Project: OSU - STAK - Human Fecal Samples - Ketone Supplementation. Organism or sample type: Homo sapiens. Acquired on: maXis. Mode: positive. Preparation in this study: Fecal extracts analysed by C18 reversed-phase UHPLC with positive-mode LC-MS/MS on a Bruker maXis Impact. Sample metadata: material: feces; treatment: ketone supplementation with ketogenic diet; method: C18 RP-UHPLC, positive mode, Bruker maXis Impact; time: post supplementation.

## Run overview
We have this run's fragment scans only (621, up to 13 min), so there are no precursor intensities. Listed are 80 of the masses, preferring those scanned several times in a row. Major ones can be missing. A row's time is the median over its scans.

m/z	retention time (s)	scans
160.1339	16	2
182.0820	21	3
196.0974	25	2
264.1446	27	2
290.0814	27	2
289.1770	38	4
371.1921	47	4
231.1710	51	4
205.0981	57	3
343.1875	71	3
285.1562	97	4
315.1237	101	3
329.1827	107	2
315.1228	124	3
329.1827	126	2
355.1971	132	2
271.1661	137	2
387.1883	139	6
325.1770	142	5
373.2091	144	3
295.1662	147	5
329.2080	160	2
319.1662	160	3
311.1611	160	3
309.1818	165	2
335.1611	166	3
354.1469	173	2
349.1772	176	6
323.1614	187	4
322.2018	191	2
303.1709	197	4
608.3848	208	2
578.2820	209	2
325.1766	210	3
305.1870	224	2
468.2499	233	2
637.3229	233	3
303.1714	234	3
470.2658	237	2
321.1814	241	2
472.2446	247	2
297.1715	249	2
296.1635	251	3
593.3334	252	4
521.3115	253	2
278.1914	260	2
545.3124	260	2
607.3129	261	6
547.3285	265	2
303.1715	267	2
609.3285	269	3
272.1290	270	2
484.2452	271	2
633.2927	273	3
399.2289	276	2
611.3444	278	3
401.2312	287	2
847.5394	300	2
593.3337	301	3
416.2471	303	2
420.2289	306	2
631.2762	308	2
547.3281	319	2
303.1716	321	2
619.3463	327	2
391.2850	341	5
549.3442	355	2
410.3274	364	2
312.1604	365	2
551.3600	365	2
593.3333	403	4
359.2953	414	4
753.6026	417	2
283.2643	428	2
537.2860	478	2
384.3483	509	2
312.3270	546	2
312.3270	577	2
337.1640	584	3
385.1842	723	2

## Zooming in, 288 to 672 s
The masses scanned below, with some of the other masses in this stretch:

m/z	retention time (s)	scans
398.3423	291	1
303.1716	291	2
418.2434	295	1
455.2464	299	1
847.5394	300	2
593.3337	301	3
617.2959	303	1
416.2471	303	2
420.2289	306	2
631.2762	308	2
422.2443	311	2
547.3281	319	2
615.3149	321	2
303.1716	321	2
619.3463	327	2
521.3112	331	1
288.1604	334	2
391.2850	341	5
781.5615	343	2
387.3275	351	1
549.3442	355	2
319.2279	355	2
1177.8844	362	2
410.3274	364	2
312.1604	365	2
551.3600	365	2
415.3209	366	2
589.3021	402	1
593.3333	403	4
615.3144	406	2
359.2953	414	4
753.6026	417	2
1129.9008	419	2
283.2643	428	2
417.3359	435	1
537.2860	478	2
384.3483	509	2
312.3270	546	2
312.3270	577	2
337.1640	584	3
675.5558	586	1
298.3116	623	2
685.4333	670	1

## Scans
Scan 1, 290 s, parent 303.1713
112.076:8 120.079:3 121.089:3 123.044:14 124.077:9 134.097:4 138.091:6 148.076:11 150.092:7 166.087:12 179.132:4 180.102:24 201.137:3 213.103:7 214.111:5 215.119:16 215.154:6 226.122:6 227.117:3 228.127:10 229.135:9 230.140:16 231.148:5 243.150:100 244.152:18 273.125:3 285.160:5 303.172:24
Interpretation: Tentatively CCC1=C(C)C(=O)NC1=Cc1[nH]c(C)c(CCC(=O)O)c1C or a related isomer (C17H22N2O3, [M+H]+). Confidence 0.51. Class: Tetrapyrroles and derivatives.
Ranked candidates for C17H22N2O3 [M+H]+:
CCC1=C(C)C(=O)NC1=Cc1[nH]c(C)c(CCC(=O)O)c1C (29%)
CCC1=C(CC)C(=Cc2[nH]cc(CCC(=O)O)c2C)NC1=O (5%)
CCC1=C(C)C(=O)NC1=Cc1cc(C)c(CCCC(=O)O)[nH]1 (4%)
other (62%)
Peak assignments:
m/z 112.076 C6H10NO+ (loss of C11H13NO2)
m/z 123.044 C7H7O2+ (loss of C10H16N2O)
m/z 124.077 C7H10NO+ (loss of C10H13NO2)
m/z 138.091 C8H12NO+ (loss of C9H11NO2)
m/z 148.076 C9H10NO+ (loss of C8H13NO2)
m/z 150.092 C9H12NO+ (loss of C8H11NO2)
m/z 166.087 C9H12NO2+ (loss of C8H11NO)
m/z 213.103 C13H13N2O+ (loss of C4H10O2)
m/z 215.119 C13H15N2O+ (loss of C4H8O2)
m/z 215.154 C14H19N2+ (loss of C3H4O3)
m/z 226.122 C15H16NO+ (loss of C2H7NO2)
m/z 229.135 C14H17N2O+ (loss of C3H6O2)
m/z 231.148 C14H19N2O+ (loss of C3H4O2)
m/z 243.150 C15H19N2O+ (loss of C2H4O2)
m/z 285.160 C17H21N2O2+ (loss of H2O)
m/z 303.172 C17H23N2O3+ (precursor)

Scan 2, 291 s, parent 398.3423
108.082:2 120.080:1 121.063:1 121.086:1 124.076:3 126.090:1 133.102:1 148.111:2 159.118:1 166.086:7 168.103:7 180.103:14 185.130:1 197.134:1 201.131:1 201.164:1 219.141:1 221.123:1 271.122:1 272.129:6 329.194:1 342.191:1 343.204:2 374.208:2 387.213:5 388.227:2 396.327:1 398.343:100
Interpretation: Best ion formula, uncertain: C27H44NO+. This scan alone may not settle the call.

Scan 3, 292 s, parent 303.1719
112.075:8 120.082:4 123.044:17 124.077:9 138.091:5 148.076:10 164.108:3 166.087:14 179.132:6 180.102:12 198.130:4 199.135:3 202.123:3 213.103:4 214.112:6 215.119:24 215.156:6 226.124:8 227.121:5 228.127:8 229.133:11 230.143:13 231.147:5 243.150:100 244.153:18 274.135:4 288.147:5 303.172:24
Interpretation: Tentatively CCC1=C(C)C(=O)NC1=Cc1[nH]c(C)c(CCC(=O)O)c1C or a related isomer (C17H22N2O3, [M+H]+). Confidence 0.51. Class: Tetrapyrroles and derivatives.
Ranked candidates for C17H22N2O3 [M+H]+:
CCC1=C(C)C(=O)NC1=Cc1[nH]c(C)c(CCC(=O)O)c1C (20%)
CCC1=C(CC)C(=Cc2[nH]cc(CCC(=O)O)c2C)NC1=O (4%)
CCC1=C(C)C(=O)NC1=Cc1cc(C)c(CCCC(=O)O)[nH]1 (3%)
other (73%)
Peak assignments:
m/z 112.075 C6H10NO+ (loss of C11H13NO2)
m/z 120.082 C8H10N+ (loss of C9H13NO3)
m/z 123.044 C7H7O2+ (loss of C10H16N2O)
m/z 124.077 C7H10NO+ (loss of C10H13NO2)
m/z 138.091 C8H12NO+ (loss of C9H11NO2)
m/z 148.076 C9H10NO+ (loss of C8H13NO2)
m/z 166.087 C9H12NO2+ (loss of C8H11NO)
m/z 198.130 C14H16N+ (loss of C3H7NO3)
m/z 213.103 C13H13N2O+ (loss of C4H10O2)
m/z 215.119 C13H15N2O+ (loss of C4H8O2)
m/z 215.156 C14H19N2+ (loss of C3H4O3)
m/z 226.124 C15H16NO+ (loss of C2H7NO2)
m/z 229.133 C14H17N2O+ (loss of C3H6O2)
m/z 243.150 C15H19N2O+ (loss of C2H4O2)
m/z 303.172 C17H23N2O3+ (precursor)

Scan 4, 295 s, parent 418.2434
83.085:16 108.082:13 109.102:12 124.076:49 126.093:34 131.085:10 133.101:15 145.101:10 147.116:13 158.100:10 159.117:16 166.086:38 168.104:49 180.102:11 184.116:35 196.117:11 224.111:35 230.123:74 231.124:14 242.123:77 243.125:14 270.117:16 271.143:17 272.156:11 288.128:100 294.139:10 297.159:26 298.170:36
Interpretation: Low-mass fragments fit 159.117 C12H15+, 133.101 C10H13+, 126.093 C7H12NO+, 109.102 C8H13+, 108.082 C7H10N+, 83.085 C6H11+. Formula: undetermined. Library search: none.

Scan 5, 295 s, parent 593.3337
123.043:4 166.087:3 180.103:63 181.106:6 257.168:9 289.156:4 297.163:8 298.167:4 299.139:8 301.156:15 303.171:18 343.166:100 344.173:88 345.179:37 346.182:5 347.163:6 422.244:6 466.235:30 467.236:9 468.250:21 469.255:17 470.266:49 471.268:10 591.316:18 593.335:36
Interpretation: Likely formula C33H44N4O6 ([M+H]+, ion C33H45N4O6+). Confidence 0.83. Class: Tetrapyrroles and derivatives.
Ranked candidates for C33H44N4O6 [M+H]+:
CCC1=C(C)C(=O)NC1CC1=NC(=Cc2[nH]c(CC3NC(=O)C(CC)C3C)c(C)c2CCC(=O)O)C(CCC(=O)O)=C1C (in silico) (12%)
CCC=C(C)C(Cc1[nH]c(C=C2N=C(CC3NC(=O)C(C)=C3CC)C(C)=C2CCC(=O)O)c(CCC(=O)O)c1C)NC=O (4%)
other (84%)
Peak assignments:
m/z 257.168 C16H21N2O+
m/z 298.167 C15H24NO5+
m/z 299.139 C17H19N2O3+
m/z 301.156 C17H21N2O3+
m/z 303.171 C17H23N2O3+
m/z 343.166 C19H23N2O4+
m/z 422.244 C25H32N3O3+ (loss of C8H13NO3)
m/z 466.235 C26H32N3O5+ (loss of C7H13NO)
m/z 468.250 C26H34N3O5+ (loss of C7H11NO)
m/z 470.266 C26H36N3O5+ (loss of C7H9NO)
m/z 593.335 C33H45N4O6+ (precursor)

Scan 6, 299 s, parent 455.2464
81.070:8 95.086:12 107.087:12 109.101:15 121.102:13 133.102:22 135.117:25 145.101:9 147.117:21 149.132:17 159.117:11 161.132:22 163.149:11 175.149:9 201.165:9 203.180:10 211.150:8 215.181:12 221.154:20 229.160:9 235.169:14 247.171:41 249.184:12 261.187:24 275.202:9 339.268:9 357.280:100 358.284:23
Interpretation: Likely CC(CCC(=O)O)C1CCC2C3CCC4CC(OS(=O)(=O)O)CCC4(C)C3CC(O)C12C or a close isomer (C24H40O7S, [M+H-H2O]+). Confidence 0.79. Class: Steroids and steroid derivatives.
Ranked candidates for C24H40O7S [M+H-H2O]+:
CC(CCC(=O)O)C1CCC2C3CCC4CC(OS(=O)(=O)O)CCC4(C)C3CC(O)C12C (18%)
deoxycholic acid sulfate, CC(CCC(=O)OS(=O)(=O)O)C1CCC2C3C(O)CC4CCCCC4(C)C3CC(O)C12C (3%)
other (79%)
Peak assignments:
m/z 81.070 C6H9+
m/z 95.086 C7H11+
m/z 107.087 C8H11+
m/z 109.101 C8H13+
m/z 121.102 C9H13+
m/z 133.102 C10H13+
m/z 135.117 C10H15+
m/z 145.101 C11H13+
m/z 147.117 C11H15+
m/z 149.132 C11H17+
m/z 159.117 C12H15+
m/z 161.132 C12H17+
m/z 163.149 C12H19+
m/z 175.149 C13H19+
m/z 201.165 C15H21+
m/z 203.180 C15H23+
m/z 211.150 C16H19+
m/z 215.181 C16H23+
m/z 221.154 C14H21O2+
m/z 229.160 C16H21O+
m/z 235.169 C15H23O2+
m/z 247.171 C16H23O2+
m/z 249.184 C16H25O2+
m/z 275.202 C18H27O2+ (loss of C6H12O4S)
m/z 357.280 C24H37O2+ (loss of H2O4S)

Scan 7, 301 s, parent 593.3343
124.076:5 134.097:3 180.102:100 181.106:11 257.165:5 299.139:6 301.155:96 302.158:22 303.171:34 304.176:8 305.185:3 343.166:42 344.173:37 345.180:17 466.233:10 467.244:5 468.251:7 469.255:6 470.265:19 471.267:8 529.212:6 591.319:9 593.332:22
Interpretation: [M+H]+ of C33H44N4O6; best candidate, uncertain: Urobilinogen, CCC1=C(C)C(Cc2[nH]c(Cc3[nH]c(CC4NC(=O)C(C)=C4CC)c(C)c3CCC(=O)O)c(CCC(=O)O)c2C)NC1=O. Confidence 0.53. Class: Tetrapyrroles and derivatives.
Ranked candidates for C33H44N4O6 [M+H]+:
Urobilinogen, CCC1=C(C)C(Cc2[nH]c(Cc3[nH]c(CC4NC(=O)C(C)=C4CC)c(C)c3CCC(=O)O)c(CCC(=O)O)c2C)NC1=O (53%)
CCC=C(C)C(Cc1[nH]c(C=C2N=C(CC3NC(=O)C(C)=C3CC)C(C)=C2CCC(=O)O)c(CCC(=O)O)c1C)NC=O (5%)
other (42%)
Peak assignments:
m/z 124.076 C7H10NO+
m/z 257.165 C16H21N2O+
m/z 299.139 C17H19N2O3+
m/z 301.155 C17H21N2O3+
m/z 303.171 C17H23N2O3+
m/z 343.166 C19H23N2O4+
m/z 466.233 C26H32N3O5+ (loss of C7H13NO)
m/z 467.244 C28H35O6+ (loss of C5H10N4)
m/z 470.265 C26H36N3O5+ (loss of C7H9NO)
m/z 593.332 C33H45N4O6+ (precursor)

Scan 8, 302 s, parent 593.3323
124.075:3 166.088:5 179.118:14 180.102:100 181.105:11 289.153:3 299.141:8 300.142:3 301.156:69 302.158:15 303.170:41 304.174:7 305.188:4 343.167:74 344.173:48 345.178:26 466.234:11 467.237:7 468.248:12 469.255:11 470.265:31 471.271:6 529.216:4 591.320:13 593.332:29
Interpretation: Likely formula C33H44N4O6 ([M+H]+, ion C33H45N4O6+). Confidence 0.74. Class: Tetrapyrroles and derivatives. This scan alone may not settle the call.
Ranked candidates for C33H44N4O6 [M+H]+:
CCC1=C(C)C(=O)NC1CC1=NC(=Cc2[nH]c(CC3NC(=O)C(CC)C3C)c(C)c2CCC(=O)O)C(CCC(=O)O)=C1C (in silico) (9%)
CCC=C(C)C(Cc1[nH]c(C=C2N=C(CC3NC(=O)C(C)=C3CC)C(C)=C2CCC(=O)O)c(CCC(=O)O)c1C)NC=O (3%)
other (88%)
Peak assignments:
m/z 179.118 C10H15N2O+
m/z 299.141 C17H19N2O3+
m/z 301.156 C17H21N2O3+
m/z 303.170 C17H23N2O3+
m/z 343.167 C19H23N2O4+
m/z 345.178 C14H25N4O6+
m/z 466.234 C26H32N3O5+ (loss of C7H13NO)
m/z 467.237 C30H31N2O3+
m/z 468.248 C26H34N3O5+ (loss of C7H11NO)
m/z 470.265 C26H36N3O5+ (loss of C7H9NO)
m/z 593.332 C33H45N4O6+ (precursor)

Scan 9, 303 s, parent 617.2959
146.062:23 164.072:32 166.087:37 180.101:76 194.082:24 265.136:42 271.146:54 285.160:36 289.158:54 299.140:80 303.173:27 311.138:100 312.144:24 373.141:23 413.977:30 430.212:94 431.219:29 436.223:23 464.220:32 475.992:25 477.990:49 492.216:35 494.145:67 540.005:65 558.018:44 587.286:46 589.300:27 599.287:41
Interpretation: Precursor loses H2O to 599.287, CO to 589.300, CH2O to 587.286. Formula: undetermined. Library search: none.

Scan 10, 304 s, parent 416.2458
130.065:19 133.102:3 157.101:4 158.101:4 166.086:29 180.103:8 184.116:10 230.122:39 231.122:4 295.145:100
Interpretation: Low-mass fragments fit 130.065 C9H8N+. Possible markers: 130.065 (indole methylene). Candidate ion formulas, none certain: C21H38NO5S+ 0.15. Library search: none.

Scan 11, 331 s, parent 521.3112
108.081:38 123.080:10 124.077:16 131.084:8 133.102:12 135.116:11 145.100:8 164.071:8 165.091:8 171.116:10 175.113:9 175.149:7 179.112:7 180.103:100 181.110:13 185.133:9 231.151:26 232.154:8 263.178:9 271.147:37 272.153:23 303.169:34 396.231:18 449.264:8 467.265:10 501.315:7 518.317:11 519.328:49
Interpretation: Low-mass fragments fit 133.102 C10H13+, 124.077 C7H10NO+, 108.081 C7H10N+. Formula: undetermined. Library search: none.

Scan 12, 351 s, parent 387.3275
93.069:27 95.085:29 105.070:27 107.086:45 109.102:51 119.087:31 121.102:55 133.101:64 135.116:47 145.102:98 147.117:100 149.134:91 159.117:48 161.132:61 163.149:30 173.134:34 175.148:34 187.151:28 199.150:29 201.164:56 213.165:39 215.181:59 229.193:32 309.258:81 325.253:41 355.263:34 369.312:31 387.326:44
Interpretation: Candidate ion formulas, none certain: C26H43O2+ 0.83. If C26H43O2+: fragment formulas: 325.253 C23H33O+, 309.258 C23H33+, 215.181 C16H23+, 213.165 C16H21+, 201.164 C15H21+, 199.150 C15H19+, 175.148 C13H19+, 173.134 C13H17+, 163.149 C12H19+, 161.132 C12H17+, 159.117 C12H15+, 149.134 C11H17+, 147.117 C11H15+, 145.102 C11H13+, 135.116 C10H15+, 133.101 C10H13+, 121.102 C9H13+, 119.087 C9H11+, 109.102 C8H13+, 107.086 C8H11+, 105.070 C8H9+, 95.085 C7H11+, 93.069 C7H9+. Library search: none.

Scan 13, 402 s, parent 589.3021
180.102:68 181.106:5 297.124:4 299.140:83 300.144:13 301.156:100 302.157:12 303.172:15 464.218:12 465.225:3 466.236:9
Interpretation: Tentatively C=CC1=C(C)C(Cc2[nH]c(Cc3[nH]c(C=C4NC(=O)C(C)=C4CC)c(C)c3CCC(=O)O)c(CCC(=O)O)c2C)NC1=O or a related isomer (C33H40N4O6, [M+H]+). Confidence 0.51. Class: Tetrapyrroles and derivatives.
Peak assignments:
m/z 299.140 C17H19N2O3+
m/z 301.156 C17H21N2O3+
m/z 303.172 C17H23N2O3+
m/z 464.218 C26H30N3O5+ (loss of C7H11NO)

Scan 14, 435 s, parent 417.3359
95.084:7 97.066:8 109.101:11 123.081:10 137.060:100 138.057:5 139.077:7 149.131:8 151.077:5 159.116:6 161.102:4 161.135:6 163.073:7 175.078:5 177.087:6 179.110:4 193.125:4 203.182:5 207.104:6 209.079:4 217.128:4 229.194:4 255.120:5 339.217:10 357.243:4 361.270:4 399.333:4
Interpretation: Likely formula C27H44O3 ([M+H]+, ion C27H45O3+). Confidence 0.71.
Peak assignments:
m/z 97.066 C6H9O+
m/z 109.101 C8H13+
m/z 123.081 C8H11O+
m/z 137.060 C8H9O2+
m/z 151.077 C9H11O2+
m/z 159.116 C12H15+
m/z 203.182 C15H23+
m/z 207.104 C12H15O3+

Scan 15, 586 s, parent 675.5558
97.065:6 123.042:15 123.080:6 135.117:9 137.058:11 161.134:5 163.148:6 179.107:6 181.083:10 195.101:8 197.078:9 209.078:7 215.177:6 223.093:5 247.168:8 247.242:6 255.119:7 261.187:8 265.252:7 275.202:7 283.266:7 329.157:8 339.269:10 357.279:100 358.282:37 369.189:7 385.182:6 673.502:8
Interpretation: Best ion formula, uncertain: C42H75O6+. Confidence 0.55.
Peak assignments:
m/z 97.065 C6H9O+
m/z 123.080 C8H11O+
m/z 135.117 C10H15+
m/z 161.134 C12H17+
m/z 163.148 C12H19+
m/z 179.107 C11H15O2+
m/z 195.101 C11H15O3+
m/z 247.242 C18H31+
m/z 261.187 C17H25O2+
m/z 265.252 C18H33O+
m/z 275.202 C18H27O2+
m/z 283.266 C18H35O2+
m/z 339.269 C24H35O+
m/z 357.279 C24H37O2+

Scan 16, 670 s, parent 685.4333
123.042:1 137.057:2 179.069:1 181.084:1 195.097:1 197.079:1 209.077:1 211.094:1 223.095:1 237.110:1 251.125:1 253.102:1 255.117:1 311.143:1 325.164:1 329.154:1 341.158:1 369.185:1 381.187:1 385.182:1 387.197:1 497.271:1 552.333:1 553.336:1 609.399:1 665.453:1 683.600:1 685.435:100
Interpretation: Best ion formula, uncertain: C42H63NaO4P+. This ion alone may not settle the call.

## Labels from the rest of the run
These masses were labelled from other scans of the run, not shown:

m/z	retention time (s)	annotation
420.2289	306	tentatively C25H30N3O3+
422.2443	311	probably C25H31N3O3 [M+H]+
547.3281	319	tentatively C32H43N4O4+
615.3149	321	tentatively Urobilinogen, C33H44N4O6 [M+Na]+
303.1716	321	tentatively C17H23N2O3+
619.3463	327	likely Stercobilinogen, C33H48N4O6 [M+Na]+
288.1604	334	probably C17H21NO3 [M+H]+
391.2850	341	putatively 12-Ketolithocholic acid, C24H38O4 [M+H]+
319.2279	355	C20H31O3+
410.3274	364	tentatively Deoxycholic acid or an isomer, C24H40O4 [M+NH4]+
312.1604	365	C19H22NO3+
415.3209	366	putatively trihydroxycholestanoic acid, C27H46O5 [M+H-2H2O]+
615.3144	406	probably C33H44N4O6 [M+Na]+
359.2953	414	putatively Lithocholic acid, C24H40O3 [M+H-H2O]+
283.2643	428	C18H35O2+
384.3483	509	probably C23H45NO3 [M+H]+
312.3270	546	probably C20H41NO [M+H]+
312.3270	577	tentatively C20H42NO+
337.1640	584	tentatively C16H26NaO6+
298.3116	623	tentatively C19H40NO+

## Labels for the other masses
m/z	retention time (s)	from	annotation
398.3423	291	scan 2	tentatively C27H44NO+
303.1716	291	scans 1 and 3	tentatively CCC1=C(C)C(=O)NC1=Cc1[nH]c(C)c(CCC(=O)O)c1C or an isomer, C17H22N2O3 [M+H]+
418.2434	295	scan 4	unassigned
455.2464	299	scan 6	likely CC(CCC(=O)O)C1CCC2C3CCC4CC(OS(=O)(=O)O)CCC4(C)C3CC(O)C12C or an isomer, C24H40O7S [M+H-H2O]+
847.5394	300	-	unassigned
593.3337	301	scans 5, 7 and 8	tentatively Urobilinogen, C33H44N4O6 [M+H]+
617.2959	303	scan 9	unassigned
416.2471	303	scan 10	unassigned
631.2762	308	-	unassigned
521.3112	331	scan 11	unassigned
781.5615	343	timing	probably [2M+H]+ of the molecule that gives 391.2850 (putatively 12-Ketolithocholic acid)
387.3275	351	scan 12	unassigned
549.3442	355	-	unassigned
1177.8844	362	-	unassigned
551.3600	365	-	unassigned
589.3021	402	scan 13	tentatively C=CC1=C(C)C(Cc2[nH]c(Cc3[nH]c(C=C4NC(=O)C(C)=C4CC)c(C)c3CCC(=O)O)c(CCC(=O)O)c2C)NC1=O or an isomer, C33H40N4O6 [M+H]+
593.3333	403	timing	probably [M+H]+ of the molecule that gives 615.3144 (C33H44N4O6)
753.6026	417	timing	probably [2M+H]+ of the molecule that gives 359.2953 (putatively Lithocholic acid)
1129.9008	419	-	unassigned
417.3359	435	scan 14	probably C27H44O3 [M+H]+
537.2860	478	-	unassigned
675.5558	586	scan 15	tentatively C42H75O6+
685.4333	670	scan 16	tentatively C42H63NaO4P+

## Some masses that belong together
- At 341 s, 2 masses probably come from one molecule, putatively 12-Ketolithocholic acid (C24H38O4): 391.2850 [M+H]+ and 781.5615 [2M+H]+.
- At 406 s, 2 masses probably come from one molecule, C33H44N4O6: 615.3144 [M+Na]+ and 593.3333 [M+H]+.
- At 414 s, 2 masses probably come from one molecule, putatively Lithocholic acid (C24H40O3): 359.2953 [M+H-H2O]+ and 753.6026 [2M+H]+.